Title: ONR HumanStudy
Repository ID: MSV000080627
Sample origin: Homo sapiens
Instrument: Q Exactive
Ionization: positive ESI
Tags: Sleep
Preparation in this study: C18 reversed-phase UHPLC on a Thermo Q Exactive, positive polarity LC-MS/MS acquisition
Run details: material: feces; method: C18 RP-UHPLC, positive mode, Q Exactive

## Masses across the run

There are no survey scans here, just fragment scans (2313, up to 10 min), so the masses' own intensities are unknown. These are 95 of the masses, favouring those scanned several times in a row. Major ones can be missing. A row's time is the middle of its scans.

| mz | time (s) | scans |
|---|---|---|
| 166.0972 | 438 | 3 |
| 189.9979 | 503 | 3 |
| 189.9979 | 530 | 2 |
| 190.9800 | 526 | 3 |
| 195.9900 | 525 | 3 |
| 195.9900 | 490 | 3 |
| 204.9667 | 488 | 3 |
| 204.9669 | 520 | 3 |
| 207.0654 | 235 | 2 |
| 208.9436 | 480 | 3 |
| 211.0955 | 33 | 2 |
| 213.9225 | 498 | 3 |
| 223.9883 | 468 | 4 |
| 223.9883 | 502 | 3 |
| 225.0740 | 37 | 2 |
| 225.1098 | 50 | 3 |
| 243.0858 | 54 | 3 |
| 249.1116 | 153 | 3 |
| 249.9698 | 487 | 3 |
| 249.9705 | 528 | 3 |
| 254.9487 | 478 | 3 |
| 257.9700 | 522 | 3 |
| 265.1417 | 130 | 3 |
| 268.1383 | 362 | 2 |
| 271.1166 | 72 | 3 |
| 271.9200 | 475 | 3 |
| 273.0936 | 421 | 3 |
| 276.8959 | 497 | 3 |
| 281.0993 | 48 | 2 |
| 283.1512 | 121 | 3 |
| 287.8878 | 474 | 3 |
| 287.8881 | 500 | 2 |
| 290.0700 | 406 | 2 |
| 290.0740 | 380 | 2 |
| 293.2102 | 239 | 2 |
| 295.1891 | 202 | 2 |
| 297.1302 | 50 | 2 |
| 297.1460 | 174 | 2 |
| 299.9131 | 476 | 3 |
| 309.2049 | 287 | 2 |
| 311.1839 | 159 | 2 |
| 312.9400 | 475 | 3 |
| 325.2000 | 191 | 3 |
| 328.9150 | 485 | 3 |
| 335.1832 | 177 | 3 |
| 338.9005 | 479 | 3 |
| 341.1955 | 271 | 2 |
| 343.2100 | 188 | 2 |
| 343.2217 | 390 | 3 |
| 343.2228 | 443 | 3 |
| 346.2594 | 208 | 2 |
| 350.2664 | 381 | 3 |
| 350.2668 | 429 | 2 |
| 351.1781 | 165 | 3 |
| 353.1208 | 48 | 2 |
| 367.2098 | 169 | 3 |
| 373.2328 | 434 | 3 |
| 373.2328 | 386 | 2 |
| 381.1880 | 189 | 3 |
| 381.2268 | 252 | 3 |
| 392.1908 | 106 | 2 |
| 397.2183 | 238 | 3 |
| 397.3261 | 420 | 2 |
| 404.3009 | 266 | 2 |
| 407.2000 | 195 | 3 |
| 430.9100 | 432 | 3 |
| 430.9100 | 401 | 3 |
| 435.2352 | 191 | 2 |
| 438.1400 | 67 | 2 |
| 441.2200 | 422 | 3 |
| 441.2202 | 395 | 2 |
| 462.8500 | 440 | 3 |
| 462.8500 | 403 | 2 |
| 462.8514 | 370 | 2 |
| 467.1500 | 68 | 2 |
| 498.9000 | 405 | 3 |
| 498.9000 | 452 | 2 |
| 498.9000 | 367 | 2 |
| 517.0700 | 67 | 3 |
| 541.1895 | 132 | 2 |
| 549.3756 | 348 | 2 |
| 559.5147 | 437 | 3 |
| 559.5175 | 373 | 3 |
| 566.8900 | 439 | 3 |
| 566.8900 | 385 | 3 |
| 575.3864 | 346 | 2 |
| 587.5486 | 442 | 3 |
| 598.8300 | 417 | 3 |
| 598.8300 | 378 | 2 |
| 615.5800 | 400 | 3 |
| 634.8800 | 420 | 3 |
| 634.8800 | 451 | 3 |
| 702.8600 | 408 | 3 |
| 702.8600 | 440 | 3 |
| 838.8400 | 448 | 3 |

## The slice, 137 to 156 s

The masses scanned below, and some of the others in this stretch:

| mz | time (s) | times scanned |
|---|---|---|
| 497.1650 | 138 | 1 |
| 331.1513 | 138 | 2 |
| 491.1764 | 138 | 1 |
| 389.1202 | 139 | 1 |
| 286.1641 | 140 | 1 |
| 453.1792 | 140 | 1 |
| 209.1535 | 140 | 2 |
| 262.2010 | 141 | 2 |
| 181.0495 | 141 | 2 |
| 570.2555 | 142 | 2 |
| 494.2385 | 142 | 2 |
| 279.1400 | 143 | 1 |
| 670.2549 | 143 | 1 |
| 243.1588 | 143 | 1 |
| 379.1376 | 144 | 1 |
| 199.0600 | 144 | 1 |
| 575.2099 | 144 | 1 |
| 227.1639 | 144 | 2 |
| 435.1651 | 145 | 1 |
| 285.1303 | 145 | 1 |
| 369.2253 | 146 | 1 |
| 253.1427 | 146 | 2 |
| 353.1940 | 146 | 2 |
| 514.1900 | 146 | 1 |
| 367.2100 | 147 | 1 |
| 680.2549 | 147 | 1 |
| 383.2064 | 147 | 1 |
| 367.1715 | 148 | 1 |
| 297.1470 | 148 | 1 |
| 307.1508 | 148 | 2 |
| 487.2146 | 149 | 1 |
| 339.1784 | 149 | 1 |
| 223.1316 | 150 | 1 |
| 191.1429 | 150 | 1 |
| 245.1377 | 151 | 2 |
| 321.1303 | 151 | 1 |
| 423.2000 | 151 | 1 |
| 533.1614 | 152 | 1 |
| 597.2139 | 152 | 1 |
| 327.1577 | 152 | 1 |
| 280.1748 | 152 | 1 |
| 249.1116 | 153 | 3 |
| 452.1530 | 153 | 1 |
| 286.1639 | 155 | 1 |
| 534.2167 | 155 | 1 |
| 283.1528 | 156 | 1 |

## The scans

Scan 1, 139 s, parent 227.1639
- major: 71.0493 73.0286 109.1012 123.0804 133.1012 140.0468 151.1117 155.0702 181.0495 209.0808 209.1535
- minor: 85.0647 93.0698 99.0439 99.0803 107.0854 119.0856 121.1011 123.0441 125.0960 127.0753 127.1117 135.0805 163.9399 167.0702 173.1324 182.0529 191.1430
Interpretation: Ion C13H23O3+, likely [M+H]+ of C13H22O3; structure open.
Peaks:
209.1535 C13H21O2+ (loss of H2O)
191.1430 C13H19O+ (loss of 2 H2O)
173.1324 C13H17+ (loss of 3 H2O)
155.0702 C8H11O3+ (loss of C5H12)
151.1117 C10H15O+ (loss of C3H8O2)
133.1012 C10H13+
127.1117 C8H15O+
127.0753 C7H11O2+
123.0441 C7H7O2+
121.1011 C9H13+
119.0856 C9H11+
109.1012 C8H13+
107.0854 C8H11+
99.0803 C6H11O+
99.0439 C5H7O2+
93.0698 C7H9+
85.0647 C5H9O+
73.0286 C3H5O2+
71.0493 C4H7O+

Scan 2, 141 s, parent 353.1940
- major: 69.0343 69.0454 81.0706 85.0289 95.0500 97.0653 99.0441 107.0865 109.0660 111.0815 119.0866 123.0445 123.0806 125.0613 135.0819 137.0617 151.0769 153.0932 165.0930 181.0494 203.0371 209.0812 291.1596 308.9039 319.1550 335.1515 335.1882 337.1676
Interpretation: Small ions: 119.0866 C9H11+, 111.0815 C7H11O+, 109.0660 C7H9O+, 107.0865 C8H11+, 95.0500 C6H7O+, 85.0289 C4H5O2+, 81.0706 C6H9+, 69.0454 C3H5N2+, 69.0343 C4H5O+.

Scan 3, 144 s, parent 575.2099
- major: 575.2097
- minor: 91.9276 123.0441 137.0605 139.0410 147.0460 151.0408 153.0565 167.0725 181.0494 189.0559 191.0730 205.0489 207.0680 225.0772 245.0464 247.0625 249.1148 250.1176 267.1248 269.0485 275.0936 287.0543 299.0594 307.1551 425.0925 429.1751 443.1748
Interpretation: Ion C27H36NaO12+, likely [M+Na]+ of C27H36O12; structure open. A better scan would help confirm this.
Peaks:
575.2097 C27H36NaO12+ precursor
307.1551 C17H23O5+
275.0936 C15H15O5+
267.1248 C14H19O5+
245.0464 C13H9O5+
225.0772 C11H13O5+
205.0489 C11H9O4+
189.0559 C11H9O3+
181.0494 C9H9O4+
137.0605 C8H9O2+
123.0441 C7H7O2+
Chance of each structure for C27H36O12 [M+Na]+:
0.07 Lyoniside, COc1cc(C2c3c(cc(OC)c(O)c3OC)CC(CO)C2COC2OCC(O)C(O)C2O)cc(OC)c1O
0.03 COc1cc(C2c3c(cc(OC)c(O)c3OC)CC(CO)C2COC2OC(CO)C(O)C(O)C2O)ccc1O
0.90 other

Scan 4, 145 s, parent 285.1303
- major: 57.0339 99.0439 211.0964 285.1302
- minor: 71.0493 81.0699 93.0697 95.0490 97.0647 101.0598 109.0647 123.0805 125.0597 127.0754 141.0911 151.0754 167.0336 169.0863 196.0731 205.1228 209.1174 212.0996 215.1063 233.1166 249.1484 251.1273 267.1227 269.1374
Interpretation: Ion formula probably C12H22NaO6+. This ion alone may not settle the call.
Peaks:
285.1302 C12H22NaO6+ precursor
211.0964 C11H15O4+
209.1174 C12H17O3+
169.0863 C9H13O3+
151.0754 C9H11O2+
141.0911 C8H13O2+
127.0754 C7H11O2+
125.0597 C7H9O2+
109.0647 C7H9O+
101.0598 C5H9O2+
99.0439 C5H7O2+
97.0647 C6H9O+
95.0490 C6H7O+
93.0697 C7H9+
81.0699 C6H9+
71.0493 C4H7O+
57.0339 C3H5O+

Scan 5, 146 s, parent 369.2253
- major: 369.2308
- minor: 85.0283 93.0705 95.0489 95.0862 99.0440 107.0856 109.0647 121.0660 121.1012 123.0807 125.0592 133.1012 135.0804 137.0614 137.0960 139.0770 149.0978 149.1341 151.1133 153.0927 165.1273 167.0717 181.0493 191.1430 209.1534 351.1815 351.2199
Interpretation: Ranked ion formulas (unconfirmed): C20H33O6+ 0.13. Small ions: 133.1012 C10H13+, 121.1012 C9H13+, 121.0660 C8H9O+, 107.0856 C8H11+, 95.0862 C7H11+, 93.0705 C7H9+, 85.0283 C4H5O2+.

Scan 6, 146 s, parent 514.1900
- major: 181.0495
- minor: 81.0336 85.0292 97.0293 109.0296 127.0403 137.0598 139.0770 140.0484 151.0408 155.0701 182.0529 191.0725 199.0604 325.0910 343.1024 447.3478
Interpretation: Tentatively COc1cc(CO)ccc1OC1OC(COC(=O)c2cc(OC)c(O)c(OC)c2)C(O)C(O)C1O or a related isomer (C23H28O12, [M+NH4]+). Class: Tannins.
Peaks:
343.1024 C15H19O9+
325.0910 C15H17O8+
199.0604 C9H11O5+
181.0495 C9H9O4+
155.0701 C8H11O3+
137.0598 C8H9O2+

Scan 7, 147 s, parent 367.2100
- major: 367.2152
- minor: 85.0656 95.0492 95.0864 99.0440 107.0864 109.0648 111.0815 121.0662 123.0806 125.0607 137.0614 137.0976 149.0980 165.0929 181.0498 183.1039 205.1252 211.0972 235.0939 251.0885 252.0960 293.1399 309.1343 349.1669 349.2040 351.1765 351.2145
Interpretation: Small ions: 125.0607 C7H9O2+, 111.0815 C7H11O+, 107.0864 C8H11+, 95.0864 C7H11+, 85.0656 C5H9O+.

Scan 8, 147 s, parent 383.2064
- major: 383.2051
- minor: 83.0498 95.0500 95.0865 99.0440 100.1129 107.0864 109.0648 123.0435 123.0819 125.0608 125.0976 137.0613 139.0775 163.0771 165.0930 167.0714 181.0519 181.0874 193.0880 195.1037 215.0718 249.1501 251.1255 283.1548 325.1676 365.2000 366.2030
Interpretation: Ranked ion formulas (unconfirmed): C21H27N4O3+ 0.18. Small ions: 125.0608 C7H9O2+, 107.0864 C8H11+, 100.1129 C6H14N+, 95.0865 C7H11+, 95.0500 C6H7O+, 83.0498 C5H7O+.

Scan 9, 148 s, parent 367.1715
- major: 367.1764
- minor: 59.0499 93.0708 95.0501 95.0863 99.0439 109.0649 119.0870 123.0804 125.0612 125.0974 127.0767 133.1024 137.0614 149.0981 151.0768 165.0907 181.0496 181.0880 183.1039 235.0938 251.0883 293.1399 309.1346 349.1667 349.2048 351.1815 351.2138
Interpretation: Small ions: 133.1024 C10H13+, 95.0863 C7H11+, 95.0501 C6H7O+, 93.0708 C7H9+, 59.0499 C3H7O+.

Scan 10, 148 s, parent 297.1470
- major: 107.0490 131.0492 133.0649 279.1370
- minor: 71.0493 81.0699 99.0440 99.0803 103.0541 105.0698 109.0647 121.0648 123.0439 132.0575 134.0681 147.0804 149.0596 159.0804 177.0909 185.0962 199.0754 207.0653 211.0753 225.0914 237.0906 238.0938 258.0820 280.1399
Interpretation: The ion is C19H21O3+. A better scan would help confirm this.
Peaks:
279.1370 C19H19O2+ (loss of H2O)
237.0906 C16H13O2+ (loss of C3H8O)
225.0914 C15H13O2+ (loss of C4H8O)
211.0753 C14H11O2+ (loss of C5H10O)
199.0754 C13H11O2+ (loss of C6H10O)
185.0962 C13H13O+
177.0909 C11H13O2+
159.0804 C11H11O+
149.0596 C9H9O2+
147.0804 C10H11O+
133.0649 C9H9O+
131.0492 C9H7O+
123.0439 C7H7O2+
121.0648 C8H9O+
109.0647 C7H9O+
107.0490 C7H7O+
105.0698 C8H9+
103.0541 C8H7+
99.0803 C6H11O+
99.0440 C5H7O2+
81.0699 C6H9+
71.0493 C4H7O+
Chance of each structure for C19H20O3 [M+H]+:
0.07 acerogenin C, O=C1CCCCc2ccc(O)c(c2)Oc2ccc(cc2)CC1
0.05 Acerogenin L, O=C1CCCCc2ccc(cc2)Oc2cc(ccc2O)CC1
0.88 other

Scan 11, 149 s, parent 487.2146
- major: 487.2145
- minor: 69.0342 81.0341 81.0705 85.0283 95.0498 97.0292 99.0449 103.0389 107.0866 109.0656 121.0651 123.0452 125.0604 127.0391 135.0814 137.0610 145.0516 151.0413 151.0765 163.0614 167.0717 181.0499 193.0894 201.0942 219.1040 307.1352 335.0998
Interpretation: Ion C21H36NaO11+, likely [M+Na]+ of C21H36O11; structure open. A better scan would help confirm this.
Peaks:
487.2145 C21H36NaO11+ precursor
335.0998 C13H19O10+
307.1352 C11H24NaO8+
181.0499 C9H9O4+
163.0614 C6H11O5+
151.0765 C9H11O2+
137.0610 C8H9O2+
135.0814 C9H11O+
127.0391 C6H7O3+
125.0604 C7H9O2+
123.0452 C7H7O2+
121.0651 C8H9O+
109.0656 C7H9O+
107.0866 C8H11+
103.0389 C4H7O3+
99.0449 C5H7O2+
97.0292 C5H5O2+
95.0498 C6H7O+
85.0283 C4H5O2+
81.0705 C6H9+
81.0341 C5H5O+
69.0342 C4H5O+

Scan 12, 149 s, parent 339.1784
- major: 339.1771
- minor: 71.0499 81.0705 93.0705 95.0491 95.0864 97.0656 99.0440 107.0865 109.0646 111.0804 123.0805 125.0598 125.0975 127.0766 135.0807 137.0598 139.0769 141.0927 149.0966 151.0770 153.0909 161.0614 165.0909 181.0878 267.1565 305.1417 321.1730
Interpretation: Small ions: 127.0766 C7H11O2+, 107.0865 C8H11+, 97.0656 C6H9O+, 95.0864 C7H11+, 93.0705 C7H9+, 81.0705 C6H9+, 71.0499 C4H7O+.

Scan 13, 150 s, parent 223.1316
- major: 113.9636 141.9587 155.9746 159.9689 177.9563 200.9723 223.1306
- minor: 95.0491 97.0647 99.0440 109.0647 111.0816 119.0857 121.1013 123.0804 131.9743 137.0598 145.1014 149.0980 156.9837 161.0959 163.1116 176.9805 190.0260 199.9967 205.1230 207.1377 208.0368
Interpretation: Reads as inorganic or metal-containing ion. A better scan would help confirm this.

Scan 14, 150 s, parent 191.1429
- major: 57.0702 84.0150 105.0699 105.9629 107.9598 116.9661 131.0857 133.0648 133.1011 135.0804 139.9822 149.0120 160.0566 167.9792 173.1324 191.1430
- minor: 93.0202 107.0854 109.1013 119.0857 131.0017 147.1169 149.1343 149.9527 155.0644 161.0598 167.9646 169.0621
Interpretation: Ion formula probably C13H19O+. Some main peaks are unassigned, so the spectrum may be mixed.

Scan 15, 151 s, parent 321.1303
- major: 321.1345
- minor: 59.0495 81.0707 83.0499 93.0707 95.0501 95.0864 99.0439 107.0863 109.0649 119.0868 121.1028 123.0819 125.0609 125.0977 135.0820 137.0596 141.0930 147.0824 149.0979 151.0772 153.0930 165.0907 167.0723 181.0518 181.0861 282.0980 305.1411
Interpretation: Small ions: 125.0609 C7H9O2+, 119.0868 C9H11+, 107.0863 C8H11+, 95.0864 C7H11+, 95.0501 C6H7O+, 93.0707 C7H9+, 83.0499 C5H7O+, 81.0707 C6H9+, 59.0495 C3H7O+.

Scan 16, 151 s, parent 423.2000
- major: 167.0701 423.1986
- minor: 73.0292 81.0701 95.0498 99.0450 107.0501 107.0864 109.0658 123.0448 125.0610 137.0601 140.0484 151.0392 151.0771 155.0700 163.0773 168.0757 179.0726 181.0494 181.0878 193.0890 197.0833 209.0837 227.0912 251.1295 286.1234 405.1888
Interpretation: Ion formula probably C22H31O8+.
Peaks:
423.1986 C22H31O8+ precursor
405.1888 C22H29O7+ (loss of H2O)
251.1295 C14H19O4+
227.0912 C11H15O5+
181.0494 C9H9O4+
167.0701 C9H11O3+
155.0700 C8H11O3+
151.0392 C8H7O3+
137.0601 C8H9O2+
125.0610 C7H9O2+
123.0448 C7H7O2+
109.0658 C7H9O+
107.0864 C8H11+
107.0501 C7H7O+
99.0450 C5H7O2+
95.0498 C6H7O+
81.0701 C6H9+
73.0292 C3H5O2+
Chance of each structure for C22H30O8 [M+H]+:
0.19 5,5'-Dimethoxysecoisolariciresinol, COc1cc(CC(CO)C(CO)Cc2cc(OC)c(O)c(OC)c2)cc(OC)c1O
0.81 other

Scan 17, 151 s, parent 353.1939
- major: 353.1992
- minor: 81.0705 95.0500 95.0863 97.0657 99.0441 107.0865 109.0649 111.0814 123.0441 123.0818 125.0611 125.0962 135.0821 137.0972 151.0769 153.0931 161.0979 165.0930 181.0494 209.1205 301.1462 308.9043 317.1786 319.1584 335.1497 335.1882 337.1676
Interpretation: Small ions: 137.0972 C9H13O+, 111.0814 C7H11O+, 107.0865 C8H11+, 97.0657 C6H9O+, 95.0863 C7H11+, 95.0500 C6H7O+, 81.0705 C6H9+.

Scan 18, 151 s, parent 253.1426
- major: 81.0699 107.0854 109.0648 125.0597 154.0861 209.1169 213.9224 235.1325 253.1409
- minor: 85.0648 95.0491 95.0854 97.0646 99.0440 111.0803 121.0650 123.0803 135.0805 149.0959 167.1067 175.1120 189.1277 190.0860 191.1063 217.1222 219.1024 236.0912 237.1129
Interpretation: Mass differences fit H2O to 235.1325, 2 H2O to 217.1222, CH2O2 + H2O to 189.1277, C6H10O4 to 107.0854. Small ions: 107.0854 C8H11+, 95.0854 C7H11+, 81.0699 C6H9+.

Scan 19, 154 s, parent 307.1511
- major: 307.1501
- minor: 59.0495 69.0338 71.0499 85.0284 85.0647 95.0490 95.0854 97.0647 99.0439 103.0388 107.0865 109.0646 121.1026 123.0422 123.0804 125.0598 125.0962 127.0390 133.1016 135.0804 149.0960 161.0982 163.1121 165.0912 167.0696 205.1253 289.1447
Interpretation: Ion C15H24NaO5+, likely [M+Na]+ of C15H24O5; structure open.
Peaks:
307.1501 C15H24NaO5+ precursor
167.0696 C9H11O3+
165.0912 C10H13O2+
163.1121 C11H15O+
149.0960 C10H13O+
135.0804 C9H11O+
133.1016 C10H13+
127.0390 C6H7O3+
125.0598 C7H9O2+
123.0422 C5H8NaO2+
109.0646 C7H9O+
107.0865 C8H11+
103.0388 C4H7O3+
99.0439 C5H7O2+
97.0647 C6H9O+
95.0854 C7H11+
95.0490 C6H7O+
85.0647 C5H9O+
85.0284 C4H5O2+
71.0499 C4H7O+
69.0338 C4H5O+
59.0495 C3H7O+

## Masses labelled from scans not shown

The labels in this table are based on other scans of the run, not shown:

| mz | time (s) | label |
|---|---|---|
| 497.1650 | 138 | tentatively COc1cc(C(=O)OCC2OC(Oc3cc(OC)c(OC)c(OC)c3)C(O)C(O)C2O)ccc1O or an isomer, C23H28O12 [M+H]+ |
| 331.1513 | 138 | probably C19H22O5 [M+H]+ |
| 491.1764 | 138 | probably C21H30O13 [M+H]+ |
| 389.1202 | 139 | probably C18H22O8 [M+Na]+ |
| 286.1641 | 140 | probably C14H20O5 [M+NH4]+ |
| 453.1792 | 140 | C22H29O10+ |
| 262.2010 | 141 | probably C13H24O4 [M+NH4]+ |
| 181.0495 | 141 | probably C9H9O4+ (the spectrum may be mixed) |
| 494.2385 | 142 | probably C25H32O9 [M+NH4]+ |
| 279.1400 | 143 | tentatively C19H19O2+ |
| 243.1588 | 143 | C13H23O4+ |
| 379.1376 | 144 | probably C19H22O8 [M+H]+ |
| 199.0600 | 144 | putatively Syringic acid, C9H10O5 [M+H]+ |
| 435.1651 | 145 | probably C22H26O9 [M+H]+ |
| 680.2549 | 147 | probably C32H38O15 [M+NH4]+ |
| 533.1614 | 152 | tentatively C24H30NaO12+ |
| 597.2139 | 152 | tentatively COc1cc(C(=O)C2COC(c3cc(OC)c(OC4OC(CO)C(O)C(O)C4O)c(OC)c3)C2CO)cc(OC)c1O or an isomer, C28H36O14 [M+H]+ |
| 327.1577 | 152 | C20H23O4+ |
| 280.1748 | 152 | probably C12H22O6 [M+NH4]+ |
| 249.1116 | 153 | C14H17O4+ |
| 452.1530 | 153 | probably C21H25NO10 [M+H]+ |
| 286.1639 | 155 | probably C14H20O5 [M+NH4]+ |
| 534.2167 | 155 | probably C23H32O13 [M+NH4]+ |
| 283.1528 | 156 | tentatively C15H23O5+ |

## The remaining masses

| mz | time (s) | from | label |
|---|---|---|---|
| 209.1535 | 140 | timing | probably [M+H-H2O]+ of the molecule that gives 227.1639 (C13H22O3) |
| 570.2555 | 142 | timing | probably [M+NH4]+ of the molecule that gives 575.2099 (C27H36O12) |
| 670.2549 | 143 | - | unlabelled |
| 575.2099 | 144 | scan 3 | probably C27H36O12 [M+Na]+ |
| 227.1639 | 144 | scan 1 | probably C13H22O3 [M+H]+ |
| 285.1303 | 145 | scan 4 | tentatively C12H22NaO6+ |
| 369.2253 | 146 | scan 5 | unlabelled |
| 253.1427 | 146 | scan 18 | unlabelled |
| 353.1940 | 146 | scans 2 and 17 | unlabelled |
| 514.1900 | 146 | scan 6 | tentatively COc1cc(CO)ccc1OC1OC(COC(=O)c2cc(OC)c(O)c(OC)c2)C(O)C(O)C1O or an isomer, C23H28O12 [M+NH4]+ |
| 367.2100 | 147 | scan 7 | unlabelled |
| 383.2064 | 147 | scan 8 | unlabelled |
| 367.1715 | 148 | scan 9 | unlabelled |
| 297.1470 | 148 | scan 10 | probably C19H21O3+ |
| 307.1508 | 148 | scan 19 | probably C15H24O5 [M+Na]+ |
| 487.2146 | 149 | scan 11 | probably C21H36O11 [M+Na]+ |
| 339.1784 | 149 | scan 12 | unlabelled |
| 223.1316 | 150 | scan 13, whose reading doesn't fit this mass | unlabelled |
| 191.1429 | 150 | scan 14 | tentatively C13H19O+ (the spectrum may be mixed) |
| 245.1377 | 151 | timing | probably [M+H-H2O]+ of the molecule that gives 280.1748 (C12H22O6) |
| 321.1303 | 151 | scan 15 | unlabelled |
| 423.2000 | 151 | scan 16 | tentatively C22H31O8+ |

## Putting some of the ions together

- At 144 s, 2 masses probably come from one molecule, C27H36O12: 575.2099 [M+Na]+ and 570.2555 [M+NH4]+.
- At 144 s, 2 masses probably come from one molecule, C13H22O3: 227.1639 [M+H]+ and 209.1535 [M+H-H2O]+.
- At 152 s, 2 masses probably come from one molecule, C12H22O6: 280.1748 [M+NH4]+ and 245.1377 [M+H-H2O]+.